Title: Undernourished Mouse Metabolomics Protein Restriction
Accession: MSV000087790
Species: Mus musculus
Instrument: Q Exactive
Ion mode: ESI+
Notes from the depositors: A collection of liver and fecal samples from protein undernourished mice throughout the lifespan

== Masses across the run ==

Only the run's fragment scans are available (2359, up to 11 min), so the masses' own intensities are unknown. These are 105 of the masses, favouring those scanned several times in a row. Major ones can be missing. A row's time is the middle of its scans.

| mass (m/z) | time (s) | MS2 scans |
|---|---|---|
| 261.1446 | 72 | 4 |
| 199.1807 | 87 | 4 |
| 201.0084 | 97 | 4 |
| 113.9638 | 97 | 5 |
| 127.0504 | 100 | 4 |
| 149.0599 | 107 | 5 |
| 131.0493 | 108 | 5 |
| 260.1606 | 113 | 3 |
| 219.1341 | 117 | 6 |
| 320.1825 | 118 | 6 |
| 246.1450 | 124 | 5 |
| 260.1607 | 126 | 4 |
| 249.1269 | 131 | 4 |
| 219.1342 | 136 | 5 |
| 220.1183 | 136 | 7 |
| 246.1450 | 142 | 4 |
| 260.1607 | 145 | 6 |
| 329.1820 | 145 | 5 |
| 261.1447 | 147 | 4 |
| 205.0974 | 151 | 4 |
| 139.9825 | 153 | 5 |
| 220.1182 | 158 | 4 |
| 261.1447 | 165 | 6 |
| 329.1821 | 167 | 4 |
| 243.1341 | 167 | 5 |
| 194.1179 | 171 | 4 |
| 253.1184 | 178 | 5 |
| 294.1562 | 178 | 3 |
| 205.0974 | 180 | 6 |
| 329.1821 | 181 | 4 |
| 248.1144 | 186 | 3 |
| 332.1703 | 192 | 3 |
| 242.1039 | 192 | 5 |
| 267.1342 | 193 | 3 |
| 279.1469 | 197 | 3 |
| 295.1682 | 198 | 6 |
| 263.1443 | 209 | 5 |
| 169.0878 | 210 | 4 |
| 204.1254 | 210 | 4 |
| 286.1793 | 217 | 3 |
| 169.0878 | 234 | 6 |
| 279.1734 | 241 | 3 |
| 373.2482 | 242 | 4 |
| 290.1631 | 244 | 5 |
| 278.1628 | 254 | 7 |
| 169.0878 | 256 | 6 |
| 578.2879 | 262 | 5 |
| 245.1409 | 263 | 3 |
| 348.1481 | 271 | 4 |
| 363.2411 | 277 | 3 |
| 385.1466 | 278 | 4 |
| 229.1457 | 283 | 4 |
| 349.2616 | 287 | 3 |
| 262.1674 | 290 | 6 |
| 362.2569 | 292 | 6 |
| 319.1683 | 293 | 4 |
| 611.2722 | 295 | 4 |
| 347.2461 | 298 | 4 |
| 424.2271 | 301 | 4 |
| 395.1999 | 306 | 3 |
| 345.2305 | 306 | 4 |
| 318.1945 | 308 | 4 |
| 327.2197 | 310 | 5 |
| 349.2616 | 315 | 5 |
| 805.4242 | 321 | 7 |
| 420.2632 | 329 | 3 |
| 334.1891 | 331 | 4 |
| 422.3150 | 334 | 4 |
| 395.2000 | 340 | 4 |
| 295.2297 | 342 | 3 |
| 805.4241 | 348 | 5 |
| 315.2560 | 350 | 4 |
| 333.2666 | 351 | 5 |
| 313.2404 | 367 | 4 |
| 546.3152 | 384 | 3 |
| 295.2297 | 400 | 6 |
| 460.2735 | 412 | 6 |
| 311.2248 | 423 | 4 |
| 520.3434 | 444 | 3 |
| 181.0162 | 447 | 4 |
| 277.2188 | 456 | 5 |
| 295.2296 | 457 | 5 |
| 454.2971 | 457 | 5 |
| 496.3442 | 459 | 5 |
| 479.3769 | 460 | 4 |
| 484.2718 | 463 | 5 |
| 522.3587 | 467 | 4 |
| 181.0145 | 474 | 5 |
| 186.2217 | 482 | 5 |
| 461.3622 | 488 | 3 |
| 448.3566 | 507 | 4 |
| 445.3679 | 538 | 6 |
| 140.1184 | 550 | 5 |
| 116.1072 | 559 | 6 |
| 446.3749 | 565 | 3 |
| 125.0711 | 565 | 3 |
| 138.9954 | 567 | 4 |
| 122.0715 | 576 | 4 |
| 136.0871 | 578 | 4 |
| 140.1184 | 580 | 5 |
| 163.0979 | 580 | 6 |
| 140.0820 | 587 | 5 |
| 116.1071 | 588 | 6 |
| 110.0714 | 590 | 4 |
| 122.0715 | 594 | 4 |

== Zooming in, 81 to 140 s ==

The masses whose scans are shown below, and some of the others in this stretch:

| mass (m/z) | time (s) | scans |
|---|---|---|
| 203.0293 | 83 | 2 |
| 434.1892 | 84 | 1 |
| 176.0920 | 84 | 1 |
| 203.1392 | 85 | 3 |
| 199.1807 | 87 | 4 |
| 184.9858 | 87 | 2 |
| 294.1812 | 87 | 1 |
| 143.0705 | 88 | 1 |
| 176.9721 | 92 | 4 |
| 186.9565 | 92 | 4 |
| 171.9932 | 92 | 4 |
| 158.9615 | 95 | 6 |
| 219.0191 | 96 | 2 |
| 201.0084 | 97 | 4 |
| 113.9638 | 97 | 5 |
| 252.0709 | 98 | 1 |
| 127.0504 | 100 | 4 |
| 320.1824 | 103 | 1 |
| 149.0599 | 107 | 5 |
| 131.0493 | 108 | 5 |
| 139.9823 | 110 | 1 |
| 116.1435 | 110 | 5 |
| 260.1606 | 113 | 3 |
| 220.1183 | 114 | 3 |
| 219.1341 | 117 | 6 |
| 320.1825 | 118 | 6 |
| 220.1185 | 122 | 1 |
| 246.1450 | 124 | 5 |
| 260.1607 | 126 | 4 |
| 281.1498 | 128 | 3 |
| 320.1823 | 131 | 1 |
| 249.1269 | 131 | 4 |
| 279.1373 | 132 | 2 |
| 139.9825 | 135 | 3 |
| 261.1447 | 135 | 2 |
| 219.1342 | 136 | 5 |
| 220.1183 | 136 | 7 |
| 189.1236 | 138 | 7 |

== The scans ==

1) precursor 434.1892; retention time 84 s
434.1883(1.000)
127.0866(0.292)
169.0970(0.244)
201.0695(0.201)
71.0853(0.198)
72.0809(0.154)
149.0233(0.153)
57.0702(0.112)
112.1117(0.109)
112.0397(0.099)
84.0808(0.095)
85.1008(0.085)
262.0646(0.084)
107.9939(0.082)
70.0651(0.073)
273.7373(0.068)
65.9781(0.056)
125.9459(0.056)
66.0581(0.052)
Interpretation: Best ion formula, uncertain: C17H32N5O4S2+. (p = 0.64).
Peak assignments: 434.1883 C17H32N5O4S2+ (precursor); 149.0233 C8H5O3+; 127.0866 C6H11N2O+; 125.9459 C4NS2+; 112.1117 C7H14N+; 112.0397 C5H6NO2+; 107.9939 C2H6NS2+; 85.1008 C6H13+; 84.0808 C5H10N+; 72.0809 C4H10N+; 71.0853 C5H11+; 70.0651 C4H8N+; 57.0702 C4H9+

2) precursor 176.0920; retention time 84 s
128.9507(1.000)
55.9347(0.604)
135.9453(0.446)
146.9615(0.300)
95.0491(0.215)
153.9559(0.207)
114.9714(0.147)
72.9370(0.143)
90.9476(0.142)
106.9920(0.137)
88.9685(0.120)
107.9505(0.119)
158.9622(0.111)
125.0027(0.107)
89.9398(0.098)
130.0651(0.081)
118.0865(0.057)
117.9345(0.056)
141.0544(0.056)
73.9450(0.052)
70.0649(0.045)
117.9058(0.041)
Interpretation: Best ion formula, uncertain: C7H14NO4+. Some main peaks are unassigned, so the spectrum may be mixed.

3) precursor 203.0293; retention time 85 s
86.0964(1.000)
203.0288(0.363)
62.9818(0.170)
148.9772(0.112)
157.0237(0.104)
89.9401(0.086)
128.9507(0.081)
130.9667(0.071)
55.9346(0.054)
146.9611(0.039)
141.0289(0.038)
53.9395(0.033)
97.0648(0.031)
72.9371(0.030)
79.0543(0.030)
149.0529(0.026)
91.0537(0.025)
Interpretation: Precursor loses CH2O2 to 157.0237.

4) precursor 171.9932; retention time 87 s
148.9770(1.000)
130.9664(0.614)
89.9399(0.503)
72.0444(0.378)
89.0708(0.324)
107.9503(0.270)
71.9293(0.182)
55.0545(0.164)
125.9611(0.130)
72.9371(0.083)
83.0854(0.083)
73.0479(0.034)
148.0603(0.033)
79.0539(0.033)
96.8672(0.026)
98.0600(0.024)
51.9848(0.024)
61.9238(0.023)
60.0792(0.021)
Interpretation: Reads as inorganic or metal-containing ion. (p = 0.80)

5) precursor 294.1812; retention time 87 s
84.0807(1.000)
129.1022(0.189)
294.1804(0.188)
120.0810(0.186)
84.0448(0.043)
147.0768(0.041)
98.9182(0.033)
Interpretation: Likely Lysylphenylalanine, NCCCCC(N)C(=O)NC(Cc1ccccc1)C(=O)O or a close isomer (C15H23N3O3, [M+H]+). (p = 0.75). Class: Carboxylic acids and derivatives.
Peak assignments: 294.1804 C15H24N3O3+ (precursor); 147.0768 C5H11N2O3+ (C10H13N lost); 129.1022 C6H13N2O+ (C9H11NO2 lost); 120.0810 C8H10N+ (C7H14N2O3 lost); 84.0807 C5H10N+; 84.0448 C4H6NO+

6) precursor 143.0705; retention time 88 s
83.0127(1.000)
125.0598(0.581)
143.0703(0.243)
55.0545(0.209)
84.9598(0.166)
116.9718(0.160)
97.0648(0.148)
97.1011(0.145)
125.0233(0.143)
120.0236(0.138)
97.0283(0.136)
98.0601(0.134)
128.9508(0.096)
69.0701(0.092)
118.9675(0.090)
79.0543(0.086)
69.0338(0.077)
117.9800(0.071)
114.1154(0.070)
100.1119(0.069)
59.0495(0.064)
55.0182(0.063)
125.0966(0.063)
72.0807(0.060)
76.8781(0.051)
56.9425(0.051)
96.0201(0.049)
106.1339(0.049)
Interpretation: C7H11O3+; most likely C7H10O3 as [M+H]+. No structure assigned. (p = 0.76).
Peak assignments: 143.0703 C7H11O3+ (precursor); 125.0598 C7H9O2+ (H2O lost); 97.0648 C6H9O+ (CH2O2 lost); 97.0283 C5H5O2+ (C2H6O lost); 83.0127 C4H3O2+ (C3H8O lost); 79.0543 C6H7+ (CH2O2 + H2O lost); 69.0701 C5H9+ (C2H2O3 lost); 69.0338 C4H5O+ (C3H6O2 lost); 59.0495 C3H7O+ (C4H4O2 lost); 55.0545 C4H7+ (C3H4O3 lost); 55.0182 C3H3O+ (C4H8O2 lost)

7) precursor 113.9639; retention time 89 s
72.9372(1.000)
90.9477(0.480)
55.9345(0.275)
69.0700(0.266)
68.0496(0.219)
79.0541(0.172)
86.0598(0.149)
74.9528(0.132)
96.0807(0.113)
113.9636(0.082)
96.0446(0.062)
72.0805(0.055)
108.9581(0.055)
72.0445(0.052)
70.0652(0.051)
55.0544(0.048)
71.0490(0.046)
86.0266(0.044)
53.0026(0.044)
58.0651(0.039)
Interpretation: Likely iron adduct ion: FeC2H4NO+. (p = 0.97)

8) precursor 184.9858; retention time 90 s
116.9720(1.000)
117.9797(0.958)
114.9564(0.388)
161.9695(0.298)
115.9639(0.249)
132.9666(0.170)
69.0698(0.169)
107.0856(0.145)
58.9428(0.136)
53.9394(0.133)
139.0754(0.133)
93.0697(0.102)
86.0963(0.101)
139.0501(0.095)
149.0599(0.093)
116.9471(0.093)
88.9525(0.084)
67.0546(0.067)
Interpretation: Reads as inorganic or metal-containing ion. (p = 0.80)

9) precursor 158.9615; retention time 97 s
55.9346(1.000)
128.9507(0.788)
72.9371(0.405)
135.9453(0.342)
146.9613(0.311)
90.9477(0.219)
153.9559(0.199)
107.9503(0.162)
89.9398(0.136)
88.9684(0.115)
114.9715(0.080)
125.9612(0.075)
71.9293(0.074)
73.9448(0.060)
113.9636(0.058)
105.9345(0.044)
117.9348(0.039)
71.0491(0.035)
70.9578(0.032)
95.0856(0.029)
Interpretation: Reads as salt cluster ion. (p = 0.80)

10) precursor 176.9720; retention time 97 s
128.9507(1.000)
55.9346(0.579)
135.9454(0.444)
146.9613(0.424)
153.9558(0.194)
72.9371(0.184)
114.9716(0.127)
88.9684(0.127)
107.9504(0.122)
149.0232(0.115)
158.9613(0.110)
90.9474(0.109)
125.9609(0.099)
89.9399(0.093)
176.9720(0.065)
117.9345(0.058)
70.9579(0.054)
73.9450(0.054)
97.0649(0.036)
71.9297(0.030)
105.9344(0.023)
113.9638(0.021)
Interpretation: Reads as inorganic or metal-containing ion. (p = 0.80)

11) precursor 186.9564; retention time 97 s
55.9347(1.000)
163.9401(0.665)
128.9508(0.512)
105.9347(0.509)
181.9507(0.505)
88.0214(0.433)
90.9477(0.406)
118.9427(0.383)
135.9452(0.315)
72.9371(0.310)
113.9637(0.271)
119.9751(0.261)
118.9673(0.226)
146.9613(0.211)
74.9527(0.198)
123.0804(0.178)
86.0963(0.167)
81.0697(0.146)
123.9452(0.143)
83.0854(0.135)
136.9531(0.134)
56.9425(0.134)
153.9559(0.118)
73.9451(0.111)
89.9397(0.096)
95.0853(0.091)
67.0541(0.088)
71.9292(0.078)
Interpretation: Reads as inorganic or metal-containing ion. (p = 0.80)

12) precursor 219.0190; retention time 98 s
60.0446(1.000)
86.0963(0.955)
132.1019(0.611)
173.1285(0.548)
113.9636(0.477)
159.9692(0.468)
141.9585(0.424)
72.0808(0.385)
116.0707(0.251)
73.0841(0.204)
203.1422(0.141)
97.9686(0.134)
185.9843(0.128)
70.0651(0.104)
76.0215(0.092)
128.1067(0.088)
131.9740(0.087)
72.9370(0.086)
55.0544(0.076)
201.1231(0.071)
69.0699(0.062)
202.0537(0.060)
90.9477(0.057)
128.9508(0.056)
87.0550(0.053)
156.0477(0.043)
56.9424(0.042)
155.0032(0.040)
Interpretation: Reads as inorganic or metal-containing ion. This scan alone may not settle the call. (p = 0.74)

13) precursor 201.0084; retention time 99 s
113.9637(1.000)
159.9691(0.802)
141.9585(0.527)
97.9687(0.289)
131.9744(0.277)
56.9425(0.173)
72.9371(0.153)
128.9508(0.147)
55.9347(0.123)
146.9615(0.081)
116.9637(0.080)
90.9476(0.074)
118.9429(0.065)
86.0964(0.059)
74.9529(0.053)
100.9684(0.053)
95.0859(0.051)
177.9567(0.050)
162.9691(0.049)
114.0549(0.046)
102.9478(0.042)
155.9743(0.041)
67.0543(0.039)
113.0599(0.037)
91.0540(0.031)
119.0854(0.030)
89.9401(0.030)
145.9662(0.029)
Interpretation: Reads as inorganic or metal-containing ion. (p = 0.80)

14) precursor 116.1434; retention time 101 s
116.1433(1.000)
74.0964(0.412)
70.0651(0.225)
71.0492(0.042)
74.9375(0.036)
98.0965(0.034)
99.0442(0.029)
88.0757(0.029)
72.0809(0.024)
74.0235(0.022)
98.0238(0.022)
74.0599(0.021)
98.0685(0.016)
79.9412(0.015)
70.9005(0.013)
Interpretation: C7H18N+; most likely C7H17N as [M+H]+. No structure assigned. (p = 0.90). Class: Organonitrogen compounds. This scan alone may not settle the call.
Candidates for C7H17N [M+H]+, with the chance of each: N,N-diethylpropan-2-amine, CCN(CC)C(C)C, p=8%; N-methyl-N-propan-2-ylpropan-2-amine, CC(C)N(C)C(C)C, p=7%; CCCN(CC)CC, p=5%; methanidyl(dipropyl)azanium, [CH2-][NH+](CCC)CCC, p=3%; none of these, p=77%
Peak assignments: 116.1433 C7H18N+ (precursor); 74.0964 C4H12N+ (C3H6 lost); 72.0809 C4H10N+ (C3H8 lost)

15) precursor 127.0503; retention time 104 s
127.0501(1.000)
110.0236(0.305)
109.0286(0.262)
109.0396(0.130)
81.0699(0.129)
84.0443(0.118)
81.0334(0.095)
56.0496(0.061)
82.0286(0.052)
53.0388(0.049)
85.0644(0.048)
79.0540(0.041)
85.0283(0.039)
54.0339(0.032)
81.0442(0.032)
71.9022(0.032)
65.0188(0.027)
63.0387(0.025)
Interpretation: Likely Thymine, Cc1cnc(O)nc1O (C5H6N2O2, [M+H]+). (p = 0.87). Class: Diazines.
Candidates for C5H6N2O2 [M+H]+, with the chance of each: Thymine, Cc1cnc(O)nc1O, p=87%; none of these, p=13%
Peak assignments: 127.0501 C5H7N2O2+ (precursor); 110.0236 C5H4NO2+ (NH3 lost); 109.0396 C5H5N2O+ (H2O lost); 85.0283 C4H5O2+ (CH2N2 lost); 84.0443 C4H6NO+ (HNCO lost); 82.0286 C4H4NO+ (CH3NO lost); 81.0442 C4H5N2+ (CH2O2 lost); 56.0496 C3H6N+ (C2HNO2 lost); 54.0339 C3H4N+ (C2H3NO2 lost); 53.0388 C4H5+ (CH2N2O2 lost)

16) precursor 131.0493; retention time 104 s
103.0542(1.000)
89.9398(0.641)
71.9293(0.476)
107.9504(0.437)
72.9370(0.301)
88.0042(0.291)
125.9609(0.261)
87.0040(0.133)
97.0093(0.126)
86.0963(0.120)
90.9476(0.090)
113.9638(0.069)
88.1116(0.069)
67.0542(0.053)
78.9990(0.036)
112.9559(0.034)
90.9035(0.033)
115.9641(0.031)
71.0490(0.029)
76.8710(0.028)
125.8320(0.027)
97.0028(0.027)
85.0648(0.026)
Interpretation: Precursor loses CO to 103.0542.

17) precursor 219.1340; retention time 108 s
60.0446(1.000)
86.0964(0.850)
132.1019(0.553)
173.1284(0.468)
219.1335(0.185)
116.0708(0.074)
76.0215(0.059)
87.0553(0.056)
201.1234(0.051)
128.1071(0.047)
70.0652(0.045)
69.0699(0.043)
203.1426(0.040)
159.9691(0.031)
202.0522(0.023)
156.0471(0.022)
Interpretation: [M+H]+, C9H18N2O4, CC(C)CC(NC(=O)C(N)CO)C(=O)O, Serylleucine [level 2] No standard was run, so an isomer is possible. Compound class: Organic acids and derivatives / Carboxylic acids and derivatives.
Peak assignments: 219.1335 C9H19N2O4+ (precursor); 201.1234 C9H17N2O3+ (H2O lost); 173.1284 C8H17N2O2+ (CH2O2 lost); 132.1019 C6H14NO2+ (C3H5NO2 lost); 128.1071 C7H14NO+ (C2H5NO3 lost); 87.0553 C3H7N2O+ (C6H12O3 lost); 86.0964 C5H12N+ (C4H7NO4 lost); 70.0652 C4H8N+ (C5H11NO4 lost); 60.0446 C2H6NO+ (C7H13NO3 lost)

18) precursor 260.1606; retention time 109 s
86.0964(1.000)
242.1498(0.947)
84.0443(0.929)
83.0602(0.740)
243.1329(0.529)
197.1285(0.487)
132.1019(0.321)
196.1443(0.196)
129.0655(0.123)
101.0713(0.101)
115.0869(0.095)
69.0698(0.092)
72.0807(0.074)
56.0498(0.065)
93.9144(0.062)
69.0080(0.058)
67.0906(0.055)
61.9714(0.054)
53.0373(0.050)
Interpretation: C11H22N3O4+; most likely C11H21N3O4 as [M+H]+. No structure assigned. (p = 0.97). Class: Carboxylic acids and derivatives.
Candidates for C11H21N3O4 [M+H]+, with the chance of each: Gln-Ile, CCC(C)C(NC(=O)C(N)CCC(N)=O)C(=O)O, p=10%; Gln-Leu, CC(C)CC(NC(=O)C(N)CCC(N)=O)C(=O)O, p=6%; none of these, p=84%
Peak assignments: 243.1329 C11H19N2O4+ (NH3 lost); 242.1498 C11H20N3O3+ (H2O lost); 197.1285 C10H17N2O2+ (CH5NO2 lost); 196.1443 C10H18N3O+ (CH2O2 + H2O lost); 132.1019 C6H14NO2+ (C5H8N2O2 lost); 129.0655 C5H9N2O2+ (C6H13NO2 lost); 115.0869 C5H11N2O+ (C6H11NO3 lost); 101.0713 C4H9N2O+ (C7H13NO3 lost); 86.0964 C5H12N+ (C6H10N2O4 lost); 84.0443 C4H6NO+ (C7H16N2O3 lost); 83.0602 C4H7N2+ (C7H15NO4 lost); 72.0807 C4H10N+ (C7H12N2O4 lost); 69.0698 C5H9+ (C6H13N3O4 lost); 69.0080 C2HN2O+ (C9H21NO3 lost); 56.0498 C3H6N+; 53.0373 C4H5+

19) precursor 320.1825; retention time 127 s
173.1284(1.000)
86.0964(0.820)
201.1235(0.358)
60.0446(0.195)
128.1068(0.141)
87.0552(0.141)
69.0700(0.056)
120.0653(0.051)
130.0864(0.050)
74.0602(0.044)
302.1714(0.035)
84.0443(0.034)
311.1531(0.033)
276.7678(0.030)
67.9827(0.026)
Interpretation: C13H26N3O6+; most likely C13H25N3O6 as [M+H]+. No structure assigned. (p = 1.00). Class: Polypeptides.
Candidates for C13H25N3O6 [M+H]+, with the chance of each: Ser-Ile-Thr, CCC(C)C(NC(=O)C(N)CO)C(=O)NC(C(=O)O)C(C)O, p=43%; Ser-Leu-Thr, CC(C)CC(NC(=O)C(N)CO)C(=O)NC(C(=O)O)C(C)O, p=7%; none of these, p=50%
Peak assignments: 201.1235 C9H17N2O3+ (C4H9NO3 lost); 173.1284 C8H17N2O2+ (C5H9NO4 lost); 130.0864 C6H12NO2+ (C7H14N2O4 lost); 128.1068 C7H14NO+ (C6H12N2O5 lost); 120.0653 C4H10NO3+; 87.0552 C3H7N2O+; 86.0964 C5H12N+; 74.0602 C3H8NO+; 69.0700 C5H9+; 60.0446 C2H6NO+

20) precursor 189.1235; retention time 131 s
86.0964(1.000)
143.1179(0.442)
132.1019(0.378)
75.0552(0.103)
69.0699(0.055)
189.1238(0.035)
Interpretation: C8H17N2O3+; most likely C8H16N2O3 as [M+H]+. No structure assigned. (p = 0.98). Class: Carboxylic acids and derivatives.
Candidates for C8H16N2O3 [M+H]+, with the chance of each: Gly-Ile, CCC(C)C(NC(=O)CN)C(=O)O, p=17%; Gly-Leu, CC(C)CC(NC(=O)CN)C(=O)O, p=9%; none of these, p=74%
Peak assignments: 189.1238 C8H17N2O3+ (precursor); 143.1179 C7H15N2O+ (CH2O2 lost); 132.1019 C6H14NO2+ (C2H3NO lost); 86.0964 C5H12N+ (C3H5NO3 lost); 75.0552 C2H7N2O+ (C6H10O2 lost); 69.0699 C5H9+ (C3H8N2O3 lost)

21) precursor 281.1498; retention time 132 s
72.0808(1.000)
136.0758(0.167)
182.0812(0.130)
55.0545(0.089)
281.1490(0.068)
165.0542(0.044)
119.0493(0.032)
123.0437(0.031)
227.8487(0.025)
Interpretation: Neutral formula C14H20N2O4 ([M+H]+); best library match Val-Tyr, SMILES CC(C)C(N)C(=O)NC(Cc1ccc(O)cc1)C(=O)O. Belongs to Organic acids and derivatives > Carboxylic acids and derivatives.
Peak assignments: 281.1490 C14H21N2O4+ (precursor); 182.0812 C9H12NO3+ (C5H9NO lost); 165.0542 C9H9O3+ (C5H12N2O lost); 136.0758 C8H10NO+ tyrosine immonium; 123.0437 C7H7O2+ (C7H14N2O2 lost); 119.0493 C8H7O+ (C6H14N2O3 lost); 72.0808 C4H10N+ valine immonium; 55.0545 C4H7+

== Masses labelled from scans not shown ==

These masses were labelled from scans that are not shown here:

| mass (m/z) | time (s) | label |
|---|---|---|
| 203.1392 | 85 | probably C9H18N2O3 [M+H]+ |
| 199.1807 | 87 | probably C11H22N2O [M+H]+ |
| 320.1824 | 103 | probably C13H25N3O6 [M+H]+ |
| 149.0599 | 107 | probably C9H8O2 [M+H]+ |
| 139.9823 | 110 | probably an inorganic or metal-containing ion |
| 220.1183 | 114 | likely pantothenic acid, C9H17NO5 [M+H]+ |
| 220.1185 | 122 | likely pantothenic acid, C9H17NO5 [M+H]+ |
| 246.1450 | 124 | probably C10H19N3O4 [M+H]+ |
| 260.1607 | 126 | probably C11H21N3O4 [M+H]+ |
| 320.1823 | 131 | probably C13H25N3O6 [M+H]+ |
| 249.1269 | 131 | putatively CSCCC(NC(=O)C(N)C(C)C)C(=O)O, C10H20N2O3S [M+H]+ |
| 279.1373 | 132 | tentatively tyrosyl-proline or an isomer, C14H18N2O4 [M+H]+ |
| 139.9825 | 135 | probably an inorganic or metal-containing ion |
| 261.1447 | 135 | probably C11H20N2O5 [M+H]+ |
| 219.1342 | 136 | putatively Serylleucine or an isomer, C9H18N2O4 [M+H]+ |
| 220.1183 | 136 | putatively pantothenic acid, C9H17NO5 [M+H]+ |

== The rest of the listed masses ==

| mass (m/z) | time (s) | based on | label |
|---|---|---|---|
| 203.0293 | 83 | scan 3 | no label |
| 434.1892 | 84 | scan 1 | tentatively C17H32N5O4S2+ |
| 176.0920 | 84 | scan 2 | tentatively C7H14NO4+ (the spectrum may be mixed) |
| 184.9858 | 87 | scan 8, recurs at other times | probably an inorganic or metal-containing ion (perhaps background, or a peak's tail) |
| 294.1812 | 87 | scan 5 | likely Lysylphenylalanine or an isomer, C15H23N3O3 [M+H]+ |
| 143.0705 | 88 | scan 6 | probably C7H10O3 [M+H]+ |
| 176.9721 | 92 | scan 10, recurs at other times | probably an inorganic or metal-containing ion (perhaps background, or a peak's tail) |
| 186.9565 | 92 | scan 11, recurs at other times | probably an inorganic or metal-containing ion (perhaps background, or a peak's tail) |
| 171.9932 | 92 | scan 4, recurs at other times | probably an inorganic or metal-containing ion (perhaps background, or a peak's tail) |
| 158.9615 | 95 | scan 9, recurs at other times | probably a salt cluster ion (perhaps background, or a peak's tail) |
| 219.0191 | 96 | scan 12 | probably an inorganic or metal-containing ion |
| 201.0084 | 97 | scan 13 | probably an inorganic or metal-containing ion |
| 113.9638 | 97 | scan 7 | probably an iron adduct ion |
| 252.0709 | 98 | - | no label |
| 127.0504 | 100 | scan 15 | likely Thymine, C5H6N2O2 [M+H]+ |
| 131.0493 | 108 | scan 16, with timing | probably [M+H-H2O]+ of the molecule that gives 149.0599 (C9H8O2) |
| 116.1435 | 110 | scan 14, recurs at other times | probably C7H17N [M+H]+ (perhaps background, or a peak's tail) |
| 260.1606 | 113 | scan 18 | probably C11H21N3O4 [M+H]+ |
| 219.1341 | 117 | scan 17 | putatively Serylleucine or an isomer, C9H18N2O4 [M+H]+ |
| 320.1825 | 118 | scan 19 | probably C13H25N3O6 [M+H]+ |
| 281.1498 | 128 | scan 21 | putatively Val-Tyr, C14H20N2O4 [M+H]+ |
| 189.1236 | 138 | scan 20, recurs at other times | probably C8H16N2O3 [M+H]+ (perhaps background, or a peak's tail) |

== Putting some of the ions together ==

- At 107 s, 2 masses probably come from one molecule, C9H8O2: 149.0599 [M+H]+ and 131.0493 [M+H-H2O]+.